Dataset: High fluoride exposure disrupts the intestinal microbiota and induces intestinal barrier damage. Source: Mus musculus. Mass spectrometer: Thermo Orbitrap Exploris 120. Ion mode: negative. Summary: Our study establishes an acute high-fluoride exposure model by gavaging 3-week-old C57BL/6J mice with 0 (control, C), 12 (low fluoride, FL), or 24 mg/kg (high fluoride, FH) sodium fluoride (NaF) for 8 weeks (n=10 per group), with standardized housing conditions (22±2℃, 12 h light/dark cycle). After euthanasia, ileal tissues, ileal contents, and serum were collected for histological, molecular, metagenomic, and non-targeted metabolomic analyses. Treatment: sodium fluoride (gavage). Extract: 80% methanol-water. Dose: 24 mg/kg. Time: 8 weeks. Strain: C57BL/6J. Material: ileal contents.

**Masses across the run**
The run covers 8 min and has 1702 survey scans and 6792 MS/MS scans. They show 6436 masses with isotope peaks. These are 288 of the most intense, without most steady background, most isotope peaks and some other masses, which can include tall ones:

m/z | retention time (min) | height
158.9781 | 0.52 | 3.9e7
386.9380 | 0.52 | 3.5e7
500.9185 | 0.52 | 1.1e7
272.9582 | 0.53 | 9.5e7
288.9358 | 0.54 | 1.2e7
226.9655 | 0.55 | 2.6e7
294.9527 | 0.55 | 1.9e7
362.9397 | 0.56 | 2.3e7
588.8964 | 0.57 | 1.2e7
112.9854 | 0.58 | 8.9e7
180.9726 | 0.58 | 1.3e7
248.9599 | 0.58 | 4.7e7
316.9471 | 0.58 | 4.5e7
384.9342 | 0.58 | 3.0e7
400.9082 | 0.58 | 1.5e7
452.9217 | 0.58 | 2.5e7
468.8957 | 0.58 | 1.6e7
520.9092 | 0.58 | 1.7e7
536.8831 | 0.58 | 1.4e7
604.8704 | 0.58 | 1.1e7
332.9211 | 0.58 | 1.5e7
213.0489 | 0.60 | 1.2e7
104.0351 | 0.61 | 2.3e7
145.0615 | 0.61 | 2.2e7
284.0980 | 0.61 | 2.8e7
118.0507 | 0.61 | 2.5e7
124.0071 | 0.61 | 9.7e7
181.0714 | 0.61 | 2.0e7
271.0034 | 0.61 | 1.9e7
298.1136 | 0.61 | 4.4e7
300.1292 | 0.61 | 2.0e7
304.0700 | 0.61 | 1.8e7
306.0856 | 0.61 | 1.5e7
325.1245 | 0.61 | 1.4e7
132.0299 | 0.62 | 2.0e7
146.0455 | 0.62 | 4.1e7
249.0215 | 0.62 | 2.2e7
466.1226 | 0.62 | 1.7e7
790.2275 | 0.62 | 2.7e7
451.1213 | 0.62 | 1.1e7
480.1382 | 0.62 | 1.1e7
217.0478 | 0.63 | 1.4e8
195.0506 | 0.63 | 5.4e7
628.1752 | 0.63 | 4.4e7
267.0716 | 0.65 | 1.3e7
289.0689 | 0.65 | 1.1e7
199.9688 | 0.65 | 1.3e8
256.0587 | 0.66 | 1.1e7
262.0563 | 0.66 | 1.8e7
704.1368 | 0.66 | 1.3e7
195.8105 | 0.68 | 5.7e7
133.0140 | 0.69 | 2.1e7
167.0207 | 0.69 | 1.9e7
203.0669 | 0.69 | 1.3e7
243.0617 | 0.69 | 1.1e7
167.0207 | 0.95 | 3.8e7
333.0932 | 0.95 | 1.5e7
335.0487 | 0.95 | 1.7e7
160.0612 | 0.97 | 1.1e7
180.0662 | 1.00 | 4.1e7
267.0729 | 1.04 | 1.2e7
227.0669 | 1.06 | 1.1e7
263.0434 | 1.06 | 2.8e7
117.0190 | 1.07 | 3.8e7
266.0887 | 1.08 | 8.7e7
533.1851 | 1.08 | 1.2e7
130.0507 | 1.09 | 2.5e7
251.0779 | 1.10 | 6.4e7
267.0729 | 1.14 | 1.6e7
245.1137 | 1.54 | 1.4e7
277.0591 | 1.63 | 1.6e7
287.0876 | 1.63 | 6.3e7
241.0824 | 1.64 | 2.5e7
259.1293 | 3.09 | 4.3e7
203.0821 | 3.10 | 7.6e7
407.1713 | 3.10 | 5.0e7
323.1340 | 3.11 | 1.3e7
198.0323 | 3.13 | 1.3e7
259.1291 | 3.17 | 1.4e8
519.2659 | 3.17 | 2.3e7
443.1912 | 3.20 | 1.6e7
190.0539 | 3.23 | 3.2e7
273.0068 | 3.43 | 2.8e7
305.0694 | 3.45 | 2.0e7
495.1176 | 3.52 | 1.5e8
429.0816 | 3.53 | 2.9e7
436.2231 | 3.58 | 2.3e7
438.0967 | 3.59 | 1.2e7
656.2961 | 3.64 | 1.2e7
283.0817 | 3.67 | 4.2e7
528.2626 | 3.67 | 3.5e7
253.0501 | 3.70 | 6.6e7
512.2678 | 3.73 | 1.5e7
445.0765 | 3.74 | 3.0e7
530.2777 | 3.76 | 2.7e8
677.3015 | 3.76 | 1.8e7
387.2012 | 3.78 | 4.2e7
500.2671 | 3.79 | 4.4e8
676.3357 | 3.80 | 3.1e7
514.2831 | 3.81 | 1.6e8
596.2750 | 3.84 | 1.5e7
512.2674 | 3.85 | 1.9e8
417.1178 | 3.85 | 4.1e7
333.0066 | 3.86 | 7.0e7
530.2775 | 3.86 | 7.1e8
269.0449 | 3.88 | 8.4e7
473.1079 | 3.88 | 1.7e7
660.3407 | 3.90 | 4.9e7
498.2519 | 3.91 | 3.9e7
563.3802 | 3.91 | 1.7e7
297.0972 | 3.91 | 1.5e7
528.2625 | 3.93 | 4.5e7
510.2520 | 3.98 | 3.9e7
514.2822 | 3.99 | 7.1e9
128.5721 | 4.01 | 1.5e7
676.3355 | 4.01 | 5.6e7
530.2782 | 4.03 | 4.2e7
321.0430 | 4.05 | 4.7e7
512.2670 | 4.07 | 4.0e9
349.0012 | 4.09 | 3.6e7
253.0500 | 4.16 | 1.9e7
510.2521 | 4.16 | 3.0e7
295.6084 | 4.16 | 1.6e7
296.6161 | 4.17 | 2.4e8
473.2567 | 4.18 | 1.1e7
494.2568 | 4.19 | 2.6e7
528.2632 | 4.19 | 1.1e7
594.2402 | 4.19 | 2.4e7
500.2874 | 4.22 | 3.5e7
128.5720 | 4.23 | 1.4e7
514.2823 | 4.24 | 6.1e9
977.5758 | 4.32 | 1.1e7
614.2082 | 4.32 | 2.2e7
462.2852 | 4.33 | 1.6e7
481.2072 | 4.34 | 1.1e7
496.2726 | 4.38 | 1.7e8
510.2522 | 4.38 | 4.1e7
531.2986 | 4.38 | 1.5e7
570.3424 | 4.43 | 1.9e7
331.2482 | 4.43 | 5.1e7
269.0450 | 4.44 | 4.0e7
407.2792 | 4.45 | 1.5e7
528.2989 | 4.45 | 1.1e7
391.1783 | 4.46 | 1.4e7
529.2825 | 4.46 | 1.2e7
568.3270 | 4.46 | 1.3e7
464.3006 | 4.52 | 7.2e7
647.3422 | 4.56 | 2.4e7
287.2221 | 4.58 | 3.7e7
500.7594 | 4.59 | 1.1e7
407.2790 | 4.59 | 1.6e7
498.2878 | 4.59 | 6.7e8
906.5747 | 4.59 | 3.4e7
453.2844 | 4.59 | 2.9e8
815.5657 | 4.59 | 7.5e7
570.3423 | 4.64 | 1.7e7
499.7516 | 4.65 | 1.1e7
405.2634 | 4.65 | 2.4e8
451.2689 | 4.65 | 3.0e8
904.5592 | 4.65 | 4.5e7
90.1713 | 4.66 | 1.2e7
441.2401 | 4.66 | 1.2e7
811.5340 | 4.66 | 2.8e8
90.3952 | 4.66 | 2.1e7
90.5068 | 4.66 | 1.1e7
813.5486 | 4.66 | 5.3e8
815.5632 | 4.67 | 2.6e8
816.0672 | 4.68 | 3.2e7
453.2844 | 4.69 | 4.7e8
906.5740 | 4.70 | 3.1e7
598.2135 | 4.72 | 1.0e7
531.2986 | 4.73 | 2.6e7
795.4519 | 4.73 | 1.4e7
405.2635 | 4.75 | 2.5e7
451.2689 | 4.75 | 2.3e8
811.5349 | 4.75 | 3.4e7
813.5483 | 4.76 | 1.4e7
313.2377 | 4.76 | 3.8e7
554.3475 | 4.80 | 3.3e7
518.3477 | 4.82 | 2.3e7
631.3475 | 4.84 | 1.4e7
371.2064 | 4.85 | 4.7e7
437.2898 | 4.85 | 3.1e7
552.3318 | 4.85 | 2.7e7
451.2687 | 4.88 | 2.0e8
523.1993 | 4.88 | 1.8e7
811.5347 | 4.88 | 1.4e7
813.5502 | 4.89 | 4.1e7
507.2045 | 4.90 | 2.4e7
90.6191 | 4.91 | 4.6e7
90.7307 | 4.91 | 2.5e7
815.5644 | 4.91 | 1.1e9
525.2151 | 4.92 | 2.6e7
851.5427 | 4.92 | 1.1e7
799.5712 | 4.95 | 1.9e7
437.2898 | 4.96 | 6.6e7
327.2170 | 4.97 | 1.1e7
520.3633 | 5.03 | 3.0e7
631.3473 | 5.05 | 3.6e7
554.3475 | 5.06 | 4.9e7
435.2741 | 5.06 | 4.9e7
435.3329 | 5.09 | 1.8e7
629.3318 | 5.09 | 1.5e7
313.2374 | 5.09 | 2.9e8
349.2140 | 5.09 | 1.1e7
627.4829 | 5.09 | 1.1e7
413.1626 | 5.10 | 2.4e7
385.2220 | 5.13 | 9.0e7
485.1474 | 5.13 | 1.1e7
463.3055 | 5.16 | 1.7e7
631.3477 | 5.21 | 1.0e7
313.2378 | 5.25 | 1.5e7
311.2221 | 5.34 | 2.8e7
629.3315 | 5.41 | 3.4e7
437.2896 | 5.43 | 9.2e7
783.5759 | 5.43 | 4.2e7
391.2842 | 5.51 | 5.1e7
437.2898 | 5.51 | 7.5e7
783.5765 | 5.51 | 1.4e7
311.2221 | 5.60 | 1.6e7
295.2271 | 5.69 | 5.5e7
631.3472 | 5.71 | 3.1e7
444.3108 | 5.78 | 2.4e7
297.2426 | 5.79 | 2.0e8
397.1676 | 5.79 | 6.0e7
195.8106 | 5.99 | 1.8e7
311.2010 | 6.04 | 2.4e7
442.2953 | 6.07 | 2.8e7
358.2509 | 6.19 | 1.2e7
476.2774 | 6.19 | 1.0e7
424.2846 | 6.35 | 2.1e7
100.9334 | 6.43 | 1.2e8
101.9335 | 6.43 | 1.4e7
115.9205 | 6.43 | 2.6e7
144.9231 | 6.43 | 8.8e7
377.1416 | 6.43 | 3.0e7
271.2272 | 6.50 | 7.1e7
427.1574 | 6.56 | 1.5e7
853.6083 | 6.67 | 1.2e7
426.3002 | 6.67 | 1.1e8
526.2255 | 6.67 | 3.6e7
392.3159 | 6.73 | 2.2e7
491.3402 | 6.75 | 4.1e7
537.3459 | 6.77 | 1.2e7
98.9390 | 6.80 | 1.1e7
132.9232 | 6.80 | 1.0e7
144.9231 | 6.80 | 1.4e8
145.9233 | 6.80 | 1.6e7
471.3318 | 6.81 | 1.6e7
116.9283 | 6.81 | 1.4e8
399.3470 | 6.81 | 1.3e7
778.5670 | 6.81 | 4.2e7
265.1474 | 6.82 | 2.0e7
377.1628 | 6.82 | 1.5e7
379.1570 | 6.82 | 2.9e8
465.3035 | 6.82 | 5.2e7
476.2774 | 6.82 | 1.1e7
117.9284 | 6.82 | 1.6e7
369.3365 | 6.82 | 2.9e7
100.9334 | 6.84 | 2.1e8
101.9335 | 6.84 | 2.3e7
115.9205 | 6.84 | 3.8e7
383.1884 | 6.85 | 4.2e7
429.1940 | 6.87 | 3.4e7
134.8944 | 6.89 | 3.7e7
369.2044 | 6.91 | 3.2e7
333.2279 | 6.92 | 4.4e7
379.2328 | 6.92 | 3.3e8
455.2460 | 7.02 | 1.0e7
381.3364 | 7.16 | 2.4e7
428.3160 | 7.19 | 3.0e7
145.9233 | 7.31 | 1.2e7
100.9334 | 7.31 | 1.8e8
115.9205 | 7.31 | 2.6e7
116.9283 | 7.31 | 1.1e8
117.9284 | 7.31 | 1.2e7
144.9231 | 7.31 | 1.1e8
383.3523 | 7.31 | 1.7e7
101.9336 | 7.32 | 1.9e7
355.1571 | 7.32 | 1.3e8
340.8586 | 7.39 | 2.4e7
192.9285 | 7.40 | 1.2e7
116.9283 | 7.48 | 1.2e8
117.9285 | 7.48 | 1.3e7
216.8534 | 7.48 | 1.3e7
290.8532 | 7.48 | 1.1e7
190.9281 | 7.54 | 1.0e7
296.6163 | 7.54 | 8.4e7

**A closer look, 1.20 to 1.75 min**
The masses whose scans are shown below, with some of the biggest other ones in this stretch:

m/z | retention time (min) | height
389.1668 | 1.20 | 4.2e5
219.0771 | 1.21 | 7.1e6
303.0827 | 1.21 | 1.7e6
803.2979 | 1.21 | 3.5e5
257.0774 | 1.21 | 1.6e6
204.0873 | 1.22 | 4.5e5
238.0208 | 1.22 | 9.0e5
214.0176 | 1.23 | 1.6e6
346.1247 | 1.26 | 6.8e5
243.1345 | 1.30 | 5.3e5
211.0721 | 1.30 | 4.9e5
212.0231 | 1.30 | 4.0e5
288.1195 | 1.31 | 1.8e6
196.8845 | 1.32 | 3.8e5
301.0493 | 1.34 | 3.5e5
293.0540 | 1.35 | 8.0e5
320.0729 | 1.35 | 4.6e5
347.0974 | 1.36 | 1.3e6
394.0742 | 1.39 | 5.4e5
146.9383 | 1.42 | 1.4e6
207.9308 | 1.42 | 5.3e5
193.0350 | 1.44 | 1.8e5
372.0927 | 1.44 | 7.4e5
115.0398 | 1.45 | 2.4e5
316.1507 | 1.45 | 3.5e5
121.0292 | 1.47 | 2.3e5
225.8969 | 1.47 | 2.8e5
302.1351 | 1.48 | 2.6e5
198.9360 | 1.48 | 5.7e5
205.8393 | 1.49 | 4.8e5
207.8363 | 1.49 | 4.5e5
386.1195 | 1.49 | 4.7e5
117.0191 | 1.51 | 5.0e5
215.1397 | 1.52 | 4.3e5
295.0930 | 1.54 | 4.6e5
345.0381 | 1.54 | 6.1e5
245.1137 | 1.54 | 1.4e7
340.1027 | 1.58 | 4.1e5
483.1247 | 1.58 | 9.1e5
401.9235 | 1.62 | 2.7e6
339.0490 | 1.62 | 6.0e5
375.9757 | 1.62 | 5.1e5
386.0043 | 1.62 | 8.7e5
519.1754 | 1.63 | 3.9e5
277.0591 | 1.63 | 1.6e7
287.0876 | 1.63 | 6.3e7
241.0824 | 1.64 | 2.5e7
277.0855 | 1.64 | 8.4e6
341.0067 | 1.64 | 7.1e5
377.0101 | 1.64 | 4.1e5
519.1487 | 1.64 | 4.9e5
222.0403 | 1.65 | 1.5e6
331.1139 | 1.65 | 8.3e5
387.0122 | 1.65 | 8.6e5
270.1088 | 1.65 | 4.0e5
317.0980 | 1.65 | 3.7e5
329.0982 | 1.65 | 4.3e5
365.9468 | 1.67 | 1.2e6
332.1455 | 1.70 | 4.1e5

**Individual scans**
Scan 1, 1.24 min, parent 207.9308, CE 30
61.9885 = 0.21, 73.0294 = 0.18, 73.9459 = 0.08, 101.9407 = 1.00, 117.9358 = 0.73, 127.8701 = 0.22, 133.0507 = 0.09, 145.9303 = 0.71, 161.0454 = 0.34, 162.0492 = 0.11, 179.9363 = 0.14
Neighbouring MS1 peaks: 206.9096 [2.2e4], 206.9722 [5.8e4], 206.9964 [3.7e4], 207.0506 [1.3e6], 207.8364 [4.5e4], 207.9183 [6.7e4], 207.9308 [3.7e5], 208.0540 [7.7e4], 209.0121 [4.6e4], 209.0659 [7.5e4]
Likely inorganic or metal-containing ion.

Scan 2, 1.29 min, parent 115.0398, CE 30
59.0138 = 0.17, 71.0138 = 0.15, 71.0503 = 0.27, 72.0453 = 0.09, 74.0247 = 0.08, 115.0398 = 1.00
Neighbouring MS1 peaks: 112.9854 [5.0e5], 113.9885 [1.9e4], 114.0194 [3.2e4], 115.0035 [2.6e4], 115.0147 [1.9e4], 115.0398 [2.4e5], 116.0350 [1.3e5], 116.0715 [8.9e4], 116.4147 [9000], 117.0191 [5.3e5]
Composition C5H7O3-; not identified further.
Peak assignments:
115.0398 = C5H7O3- (precursor)
71.0503 = C4H7O- (loss of CO2)
71.0138 = C3H3O2- (loss of C2H4O)
59.0138 = C2H3O2- (loss of C3H4O)

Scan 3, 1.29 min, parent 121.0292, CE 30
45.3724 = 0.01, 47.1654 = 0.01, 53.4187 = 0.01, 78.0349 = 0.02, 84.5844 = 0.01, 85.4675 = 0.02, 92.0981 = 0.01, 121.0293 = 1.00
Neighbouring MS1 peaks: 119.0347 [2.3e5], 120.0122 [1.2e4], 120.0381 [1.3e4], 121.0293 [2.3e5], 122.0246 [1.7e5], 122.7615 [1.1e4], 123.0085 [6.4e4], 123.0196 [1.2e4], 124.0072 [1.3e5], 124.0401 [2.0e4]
Best ion formula, uncertain: C7H5O2-. A better scan would help confirm this.

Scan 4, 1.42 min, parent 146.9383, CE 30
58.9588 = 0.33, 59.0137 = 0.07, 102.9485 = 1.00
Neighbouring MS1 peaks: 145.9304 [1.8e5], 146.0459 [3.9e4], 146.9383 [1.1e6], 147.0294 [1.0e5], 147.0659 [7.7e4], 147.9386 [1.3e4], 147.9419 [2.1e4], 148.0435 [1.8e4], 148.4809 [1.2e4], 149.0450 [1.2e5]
Reads as iron adduct ion (FeC2H3O4-).

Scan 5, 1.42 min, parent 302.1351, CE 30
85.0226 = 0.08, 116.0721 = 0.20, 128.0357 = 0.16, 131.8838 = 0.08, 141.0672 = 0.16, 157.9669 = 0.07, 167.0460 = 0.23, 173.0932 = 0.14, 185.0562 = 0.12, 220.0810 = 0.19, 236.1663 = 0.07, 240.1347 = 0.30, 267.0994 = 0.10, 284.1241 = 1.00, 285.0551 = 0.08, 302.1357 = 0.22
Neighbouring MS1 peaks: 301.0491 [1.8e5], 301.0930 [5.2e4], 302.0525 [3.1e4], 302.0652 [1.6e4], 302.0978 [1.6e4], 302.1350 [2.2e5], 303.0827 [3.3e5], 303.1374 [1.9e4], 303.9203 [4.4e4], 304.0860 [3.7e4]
[M-H]- of C12H21N3O6; a weak lead is Glu-Gly-Val, CC(C)C(NC(=O)CNC(=O)C(N)CCC(=O)O)C(=O)O or something close to it.
Chance of each structure for C12H21N3O6 [M-H]-:
Glu-Gly-Val, CC(C)C(NC(=O)CNC(=O)C(N)CCC(=O)O)C(=O)O (0.34)
none of these (0.66)
Peak assignments:
302.1357 = C12H20N3O6- (precursor)
284.1241 = C12H18N3O5- (loss of H2O)
240.1347 = C11H18N3O3- (loss of CH2O3)
185.0562 = C7H9N2O4-
173.0932 = C7H13N2O3-
167.0460 = C7H7N2O3-
141.0672 = C6H9N2O2-
128.0357 = C5H6NO3-
116.0721 = C5H10NO2-

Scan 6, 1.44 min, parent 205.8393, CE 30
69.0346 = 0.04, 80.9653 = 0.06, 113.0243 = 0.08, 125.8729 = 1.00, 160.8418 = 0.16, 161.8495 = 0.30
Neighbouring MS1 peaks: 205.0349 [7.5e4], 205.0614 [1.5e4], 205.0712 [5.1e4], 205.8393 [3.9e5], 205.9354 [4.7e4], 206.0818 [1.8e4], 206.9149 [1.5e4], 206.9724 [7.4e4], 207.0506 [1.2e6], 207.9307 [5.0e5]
Likely inorganic or metal-containing ion.

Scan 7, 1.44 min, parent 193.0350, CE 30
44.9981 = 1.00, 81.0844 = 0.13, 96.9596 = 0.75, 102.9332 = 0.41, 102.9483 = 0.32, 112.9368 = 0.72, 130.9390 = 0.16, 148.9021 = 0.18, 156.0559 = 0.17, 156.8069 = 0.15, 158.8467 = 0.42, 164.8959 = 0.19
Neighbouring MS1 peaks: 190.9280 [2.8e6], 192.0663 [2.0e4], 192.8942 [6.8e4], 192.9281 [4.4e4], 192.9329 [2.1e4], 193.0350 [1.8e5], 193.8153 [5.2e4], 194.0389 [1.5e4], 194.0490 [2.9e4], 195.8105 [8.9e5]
Best ion formula, uncertain: C6H9O7-. Some main peaks are unassigned, so the spectrum may be mixed. The spectrum may be mixed.

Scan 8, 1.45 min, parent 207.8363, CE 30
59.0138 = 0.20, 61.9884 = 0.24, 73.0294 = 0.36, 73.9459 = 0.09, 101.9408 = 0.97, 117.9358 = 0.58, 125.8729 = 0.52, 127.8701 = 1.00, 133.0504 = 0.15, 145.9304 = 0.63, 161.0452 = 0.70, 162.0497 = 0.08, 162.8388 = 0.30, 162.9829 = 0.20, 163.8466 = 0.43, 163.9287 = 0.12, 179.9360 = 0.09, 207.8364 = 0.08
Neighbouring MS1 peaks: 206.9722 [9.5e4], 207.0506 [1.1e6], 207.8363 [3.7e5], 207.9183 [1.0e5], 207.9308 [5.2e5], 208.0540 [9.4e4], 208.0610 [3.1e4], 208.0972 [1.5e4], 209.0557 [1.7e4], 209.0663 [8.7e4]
Likely inorganic or metal-containing ion. The spectrum may be mixed.

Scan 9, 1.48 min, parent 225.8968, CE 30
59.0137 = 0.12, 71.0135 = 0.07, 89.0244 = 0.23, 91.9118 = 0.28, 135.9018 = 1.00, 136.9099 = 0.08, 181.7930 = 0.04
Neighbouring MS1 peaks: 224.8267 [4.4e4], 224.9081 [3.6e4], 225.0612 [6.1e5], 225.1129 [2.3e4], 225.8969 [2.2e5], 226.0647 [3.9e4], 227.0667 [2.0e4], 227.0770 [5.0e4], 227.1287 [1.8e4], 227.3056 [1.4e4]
Likely inorganic or metal-containing ion.

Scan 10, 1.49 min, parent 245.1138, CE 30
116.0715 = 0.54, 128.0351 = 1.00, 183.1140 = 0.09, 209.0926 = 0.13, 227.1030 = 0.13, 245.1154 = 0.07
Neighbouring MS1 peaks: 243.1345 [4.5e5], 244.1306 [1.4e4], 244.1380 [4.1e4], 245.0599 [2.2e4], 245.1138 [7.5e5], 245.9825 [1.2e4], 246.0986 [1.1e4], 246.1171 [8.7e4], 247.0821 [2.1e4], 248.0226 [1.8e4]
Composition C10H17N2O5-; not identified further. Class: Carboxylic acids and derivatives.
Peak assignments:
245.1154 = C10H17N2O5- (precursor)
227.1030 = C10H15N2O4- (loss of H2O)
209.0926 = C10H13N2O3- (loss of 2 H2O)
183.1140 = C9H15N2O2- (loss of CH2O3)
128.0351 = C5H6NO3-
116.0715 = C5H10NO2-

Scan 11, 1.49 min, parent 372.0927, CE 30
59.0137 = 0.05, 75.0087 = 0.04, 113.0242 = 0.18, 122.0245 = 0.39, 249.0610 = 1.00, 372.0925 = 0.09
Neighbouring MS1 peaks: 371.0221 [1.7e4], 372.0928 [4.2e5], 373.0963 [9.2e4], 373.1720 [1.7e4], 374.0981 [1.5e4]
Composition C15H18NO10-; not identified further. Class: Organooxygen compounds.
Peak assignments:
372.0925 = C15H18NO10- (precursor)
249.0610 = C9H13O8-
122.0245 = C6H4NO2-
113.0242 = C5H5O3-
75.0087 = C2H3O3-
59.0137 = C2H3O2-

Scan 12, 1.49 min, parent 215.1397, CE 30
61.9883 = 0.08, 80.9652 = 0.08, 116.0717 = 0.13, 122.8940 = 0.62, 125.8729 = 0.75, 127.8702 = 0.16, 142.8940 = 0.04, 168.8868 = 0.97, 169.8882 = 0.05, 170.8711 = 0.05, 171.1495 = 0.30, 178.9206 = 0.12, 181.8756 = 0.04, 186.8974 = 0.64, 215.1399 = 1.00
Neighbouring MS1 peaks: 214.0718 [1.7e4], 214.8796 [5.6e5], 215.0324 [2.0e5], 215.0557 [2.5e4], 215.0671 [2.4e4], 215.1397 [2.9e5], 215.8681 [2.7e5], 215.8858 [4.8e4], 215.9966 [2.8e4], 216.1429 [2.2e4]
Composition C10H19N2O3-; not identified further. Some main peaks are unassigned, so the spectrum may be mixed. The spectrum may be mixed.

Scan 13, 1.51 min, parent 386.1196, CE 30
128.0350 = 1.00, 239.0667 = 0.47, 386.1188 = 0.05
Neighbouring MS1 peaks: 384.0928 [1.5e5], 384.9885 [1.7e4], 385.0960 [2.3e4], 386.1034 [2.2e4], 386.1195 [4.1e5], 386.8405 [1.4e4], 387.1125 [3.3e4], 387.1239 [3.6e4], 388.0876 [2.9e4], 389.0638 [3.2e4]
Best ion formula, uncertain: C15H20N3O9-.
Peak assignments:
386.1188 = C15H20N3O9- (precursor)
239.0667 = C10H11N2O5-
128.0350 = C5H6NO3-

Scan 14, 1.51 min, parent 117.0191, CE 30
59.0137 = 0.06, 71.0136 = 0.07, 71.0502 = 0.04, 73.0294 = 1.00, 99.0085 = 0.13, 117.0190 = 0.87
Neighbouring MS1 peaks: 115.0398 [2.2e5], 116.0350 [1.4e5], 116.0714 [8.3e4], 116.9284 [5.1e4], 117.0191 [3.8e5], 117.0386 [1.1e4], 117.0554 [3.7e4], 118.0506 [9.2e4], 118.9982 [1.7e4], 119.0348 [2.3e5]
Composition C4H5O4-; not identified further.
Peak assignments:
117.0190 = C4H5O4- (precursor)
99.0085 = C4H3O3- (loss of H2O)
73.0294 = C3H5O2- (loss of CO2)
71.0136 = C3H3O2- (loss of CH2O2)
59.0137 = C2H3O2- (loss of C2H2O2)

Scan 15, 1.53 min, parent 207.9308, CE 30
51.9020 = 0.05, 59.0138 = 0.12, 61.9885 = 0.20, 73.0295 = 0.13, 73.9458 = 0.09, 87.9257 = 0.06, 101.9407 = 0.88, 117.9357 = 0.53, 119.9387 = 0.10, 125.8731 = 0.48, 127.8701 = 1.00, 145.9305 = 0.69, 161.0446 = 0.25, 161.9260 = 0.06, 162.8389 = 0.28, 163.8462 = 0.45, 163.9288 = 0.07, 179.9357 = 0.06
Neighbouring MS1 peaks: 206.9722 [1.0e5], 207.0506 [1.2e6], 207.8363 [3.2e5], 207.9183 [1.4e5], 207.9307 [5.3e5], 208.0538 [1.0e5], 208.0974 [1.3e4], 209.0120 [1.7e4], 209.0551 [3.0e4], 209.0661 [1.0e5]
Likely inorganic or metal-containing ion. The spectrum may be mixed.

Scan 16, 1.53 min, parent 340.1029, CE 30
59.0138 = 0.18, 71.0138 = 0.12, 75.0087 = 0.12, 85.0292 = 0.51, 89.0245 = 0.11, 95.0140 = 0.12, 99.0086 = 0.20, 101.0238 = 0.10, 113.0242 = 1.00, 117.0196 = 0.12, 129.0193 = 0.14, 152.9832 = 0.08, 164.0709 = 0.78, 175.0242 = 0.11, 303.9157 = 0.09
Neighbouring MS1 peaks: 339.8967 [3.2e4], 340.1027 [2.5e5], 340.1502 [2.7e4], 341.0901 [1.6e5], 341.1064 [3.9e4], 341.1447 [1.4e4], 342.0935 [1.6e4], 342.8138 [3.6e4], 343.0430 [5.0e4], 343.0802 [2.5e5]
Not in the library, but it fragments like Acetaminophen glucuronide (CC(=O)Nc1ccc(OC2OC(C(=O)O)C(O)C(O)C2O)cc1) offset by +14.0157 = +CH2. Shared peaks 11, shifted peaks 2. Formula C15H19NO8, [M-H]-. Most simply one more CH2 (methylated form or homolog), position undetermined.
Peak assignments:
175.0242 = C6H7O6-
164.0709 = C9H10NO2-
129.0193 = C5H5O4-
117.0196 = C4H5O4-
113.0242 = C5H5O3-
101.0238 = C4H5O3-
99.0086 = C4H3O3-
95.0140 = C5H3O2-
89.0245 = C3H5O3-
85.0292 = C4H5O2-
75.0087 = C2H3O3-
71.0138 = C3H3O2-
59.0138 = C2H3O2-

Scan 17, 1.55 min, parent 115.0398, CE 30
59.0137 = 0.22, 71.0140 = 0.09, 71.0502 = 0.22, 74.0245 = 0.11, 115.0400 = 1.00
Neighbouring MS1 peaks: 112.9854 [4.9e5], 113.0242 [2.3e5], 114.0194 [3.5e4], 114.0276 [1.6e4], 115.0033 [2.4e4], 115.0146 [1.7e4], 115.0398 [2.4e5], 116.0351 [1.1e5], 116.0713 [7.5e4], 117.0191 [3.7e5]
Composition C5H7O3-; not identified further.
Peak assignments:
115.0400 = C5H7O3- (precursor)
71.0502 = C4H7O- (loss of CO2)
71.0140 = C3H3O2- (loss of C2H4O)
59.0137 = C2H3O2- (loss of C3H4O)

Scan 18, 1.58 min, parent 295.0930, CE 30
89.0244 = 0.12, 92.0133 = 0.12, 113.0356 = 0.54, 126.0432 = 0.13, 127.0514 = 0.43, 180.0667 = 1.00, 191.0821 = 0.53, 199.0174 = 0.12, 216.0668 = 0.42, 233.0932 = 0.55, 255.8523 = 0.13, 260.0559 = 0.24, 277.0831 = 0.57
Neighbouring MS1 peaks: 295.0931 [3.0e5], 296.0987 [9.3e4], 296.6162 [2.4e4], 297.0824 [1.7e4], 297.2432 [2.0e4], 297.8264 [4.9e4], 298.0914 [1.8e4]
Likely Aspartyltyrosine, NC(CC(=O)O)C(=O)NC(Cc1ccc(O)cc1)C(=O)O or a close isomer (C13H16N2O6, [M-H]-). Class: Carboxylic acids and derivatives.
Peak assignments:
277.0831 = C13H13N2O5- (loss of H2O)
260.0559 = C13H10NO5- (loss of H2O + NH3)
233.0932 = C12H13N2O3- (loss of CH2O3)
216.0668 = C12H10NO3- (loss of CH5NO3)
191.0821 = C10H11N2O2-
180.0667 = C9H10NO3-
127.0514 = C5H7N2O2-
126.0432 = C5H6N2O2-•
113.0356 = C4H5N2O2-
89.0244 = C3H5O3-

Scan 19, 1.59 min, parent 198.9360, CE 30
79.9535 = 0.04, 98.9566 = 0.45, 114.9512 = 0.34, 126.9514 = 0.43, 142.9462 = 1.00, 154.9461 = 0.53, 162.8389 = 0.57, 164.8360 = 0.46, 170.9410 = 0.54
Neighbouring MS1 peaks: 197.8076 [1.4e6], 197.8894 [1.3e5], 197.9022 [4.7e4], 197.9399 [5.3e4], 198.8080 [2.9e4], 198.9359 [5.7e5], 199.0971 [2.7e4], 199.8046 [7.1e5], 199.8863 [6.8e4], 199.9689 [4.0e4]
Likely inorganic or metal-containing ion.

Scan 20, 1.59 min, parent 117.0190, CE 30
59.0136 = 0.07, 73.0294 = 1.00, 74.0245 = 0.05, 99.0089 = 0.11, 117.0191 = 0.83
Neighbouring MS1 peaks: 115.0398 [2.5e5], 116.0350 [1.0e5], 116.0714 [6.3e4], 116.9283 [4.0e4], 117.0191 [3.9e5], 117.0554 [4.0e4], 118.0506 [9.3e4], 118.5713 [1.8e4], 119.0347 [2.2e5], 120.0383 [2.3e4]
Composition C4H5O4-; not identified further.
Peak assignments:
117.0191 = C4H5O4- (precursor)
99.0089 = C4H3O3- (loss of H2O)
73.0294 = C3H5O2- (loss of CO2)
59.0136 = C2H3O2- (loss of C2H2O2)

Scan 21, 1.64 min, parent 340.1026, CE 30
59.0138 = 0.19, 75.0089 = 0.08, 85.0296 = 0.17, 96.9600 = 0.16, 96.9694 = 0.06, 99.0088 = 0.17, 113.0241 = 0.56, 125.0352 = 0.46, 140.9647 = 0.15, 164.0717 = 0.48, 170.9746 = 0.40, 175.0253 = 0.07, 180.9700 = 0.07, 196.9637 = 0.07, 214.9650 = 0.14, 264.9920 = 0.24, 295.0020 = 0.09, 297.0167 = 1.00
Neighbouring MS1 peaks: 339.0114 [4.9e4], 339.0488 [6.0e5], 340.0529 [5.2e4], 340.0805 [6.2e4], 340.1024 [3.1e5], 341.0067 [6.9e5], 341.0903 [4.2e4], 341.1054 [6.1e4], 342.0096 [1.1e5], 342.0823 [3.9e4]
Composition C15H18NO8-; not identified further. A better scan would help confirm this. Some main peaks are unassigned, so the spectrum may be mixed.

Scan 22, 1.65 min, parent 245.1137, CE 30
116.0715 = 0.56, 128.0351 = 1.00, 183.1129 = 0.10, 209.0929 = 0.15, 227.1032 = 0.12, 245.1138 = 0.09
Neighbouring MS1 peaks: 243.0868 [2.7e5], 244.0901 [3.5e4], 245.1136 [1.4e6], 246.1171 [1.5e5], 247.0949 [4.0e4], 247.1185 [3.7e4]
Composition C10H17N2O5-; not identified further. Class: Carboxylic acids and derivatives.
Peak assignments:
245.1138 = C10H17N2O5- (precursor)
227.1032 = C10H15N2O4- (loss of H2O)
209.0929 = C10H13N2O3- (loss of 2 H2O)
183.1129 = C9H15N2O2- (loss of CH2O3)
128.0351 = C5H6NO3-
116.0715 = C5H10NO2-

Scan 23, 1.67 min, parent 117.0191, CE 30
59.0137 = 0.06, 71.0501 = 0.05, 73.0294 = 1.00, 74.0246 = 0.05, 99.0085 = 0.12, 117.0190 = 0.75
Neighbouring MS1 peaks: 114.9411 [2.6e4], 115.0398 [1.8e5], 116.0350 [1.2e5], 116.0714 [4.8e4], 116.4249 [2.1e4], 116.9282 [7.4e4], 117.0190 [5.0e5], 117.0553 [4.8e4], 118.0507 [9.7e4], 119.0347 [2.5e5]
Composition C4H5O4-; not identified further.
Peak assignments:
117.0190 = C4H5O4- (precursor)
99.0085 = C4H3O3- (loss of H2O)
73.0294 = C3H5O2- (loss of CO2)
59.0137 = C2H3O2- (loss of C2H2O2)

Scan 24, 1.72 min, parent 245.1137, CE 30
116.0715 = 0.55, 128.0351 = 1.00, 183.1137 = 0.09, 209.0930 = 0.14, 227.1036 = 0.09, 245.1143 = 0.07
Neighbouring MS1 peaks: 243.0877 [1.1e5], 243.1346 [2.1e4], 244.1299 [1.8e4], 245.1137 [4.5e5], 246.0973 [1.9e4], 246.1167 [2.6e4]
Composition C10H17N2O5-; not identified further. Class: Carboxylic acids and derivatives.
Peak assignments:
245.1143 = C10H17N2O5- (precursor)
227.1036 = C10H15N2O4- (loss of H2O)
209.0930 = C10H13N2O3- (loss of 2 H2O)
183.1137 = C9H15N2O2- (loss of CH2O3)
128.0351 = C5H6NO3-
116.0715 = C5H10NO2-

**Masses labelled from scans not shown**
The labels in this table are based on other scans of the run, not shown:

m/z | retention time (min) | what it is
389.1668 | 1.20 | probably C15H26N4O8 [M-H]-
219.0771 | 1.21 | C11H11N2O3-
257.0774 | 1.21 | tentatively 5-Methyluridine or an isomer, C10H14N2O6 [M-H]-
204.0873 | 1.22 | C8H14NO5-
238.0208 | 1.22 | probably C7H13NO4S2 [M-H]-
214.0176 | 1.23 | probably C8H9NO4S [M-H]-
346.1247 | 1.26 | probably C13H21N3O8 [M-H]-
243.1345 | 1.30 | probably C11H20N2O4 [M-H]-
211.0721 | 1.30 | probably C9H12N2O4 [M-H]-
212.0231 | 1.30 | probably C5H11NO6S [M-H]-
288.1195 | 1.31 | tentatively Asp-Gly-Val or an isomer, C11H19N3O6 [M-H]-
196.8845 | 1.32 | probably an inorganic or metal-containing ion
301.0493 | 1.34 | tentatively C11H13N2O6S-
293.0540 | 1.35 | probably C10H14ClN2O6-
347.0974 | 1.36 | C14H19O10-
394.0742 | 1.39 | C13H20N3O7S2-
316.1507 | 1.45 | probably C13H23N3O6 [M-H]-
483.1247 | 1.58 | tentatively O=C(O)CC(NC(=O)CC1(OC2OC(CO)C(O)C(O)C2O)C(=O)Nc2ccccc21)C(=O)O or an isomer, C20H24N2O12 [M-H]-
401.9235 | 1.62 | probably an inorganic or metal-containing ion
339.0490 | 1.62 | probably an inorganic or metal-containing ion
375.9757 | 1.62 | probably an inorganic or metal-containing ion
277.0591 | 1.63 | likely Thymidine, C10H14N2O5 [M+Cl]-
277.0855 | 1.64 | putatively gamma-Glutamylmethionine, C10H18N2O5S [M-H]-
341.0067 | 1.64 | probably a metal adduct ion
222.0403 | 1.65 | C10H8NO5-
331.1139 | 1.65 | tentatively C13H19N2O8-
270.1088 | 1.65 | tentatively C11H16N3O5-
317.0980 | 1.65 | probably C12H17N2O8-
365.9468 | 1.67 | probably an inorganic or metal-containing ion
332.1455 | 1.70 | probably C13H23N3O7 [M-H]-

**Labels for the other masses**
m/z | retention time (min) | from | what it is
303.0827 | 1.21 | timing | probably [M+HCOO]- of the molecule that gives 257.0774 (tentatively 5-Methyluridine or an isomer)
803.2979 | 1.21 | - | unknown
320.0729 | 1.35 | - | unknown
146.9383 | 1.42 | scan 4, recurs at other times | probably an iron adduct ion (perhaps background, or a peak's tail)
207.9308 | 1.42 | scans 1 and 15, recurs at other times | probably an inorganic or metal-containing ion (perhaps background, or a peak's tail)
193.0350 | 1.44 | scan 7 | tentatively C6H9O7- (the spectrum may be mixed)
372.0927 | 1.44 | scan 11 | C15H18NO10-
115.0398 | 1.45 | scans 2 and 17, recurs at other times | C5H7O3- (perhaps background, or a peak's tail)
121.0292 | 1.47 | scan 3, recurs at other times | tentatively C7H5O2- (perhaps background, or a peak's tail)
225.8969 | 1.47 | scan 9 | probably an inorganic or metal-containing ion
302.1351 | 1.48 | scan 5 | tentatively Glu-Gly-Val or an isomer, C12H21N3O6 [M-H]-
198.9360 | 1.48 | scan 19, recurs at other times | probably an inorganic or metal-containing ion (perhaps background, or a peak's tail)
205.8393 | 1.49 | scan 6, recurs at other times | probably an inorganic or metal-containing ion (perhaps background, or a peak's tail)
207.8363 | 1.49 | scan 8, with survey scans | probably an isotope peak of 205.8393
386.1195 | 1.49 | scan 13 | tentatively C15H20N3O9-
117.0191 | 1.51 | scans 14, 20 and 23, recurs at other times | C4H5O4- (perhaps background, or a peak's tail)
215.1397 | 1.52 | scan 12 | probably C10H19N2O3- (the spectrum may be mixed)
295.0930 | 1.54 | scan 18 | likely Aspartyltyrosine or an isomer, C13H16N2O6 [M-H]-
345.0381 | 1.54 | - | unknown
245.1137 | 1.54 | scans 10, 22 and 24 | C10H17N2O5-
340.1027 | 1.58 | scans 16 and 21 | probably C15H19NO8 [M-H]-
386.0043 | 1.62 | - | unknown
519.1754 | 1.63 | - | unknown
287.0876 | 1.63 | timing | probably [M+HCOO]- of the molecule that gives 277.0591 (likely Thymidine)
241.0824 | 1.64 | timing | probably [M-H]- of the molecule that gives 277.0591 (likely Thymidine)
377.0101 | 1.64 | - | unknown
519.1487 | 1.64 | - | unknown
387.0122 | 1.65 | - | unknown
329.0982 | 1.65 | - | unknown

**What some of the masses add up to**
- At 1.21 min, 2 masses probably come from one molecule, tentatively 5-Methyluridine or an isomer (C10H14N2O6): 257.0774 [M-H]- and 303.0827 [M+HCOO]-.
- At 1.63 min, 3 masses probably come from one molecule, likely Thymidine (C10H14N2O5): 277.0591 [M+Cl]-, 241.0824 [M-H]- and 287.0876 [M+HCOO]-.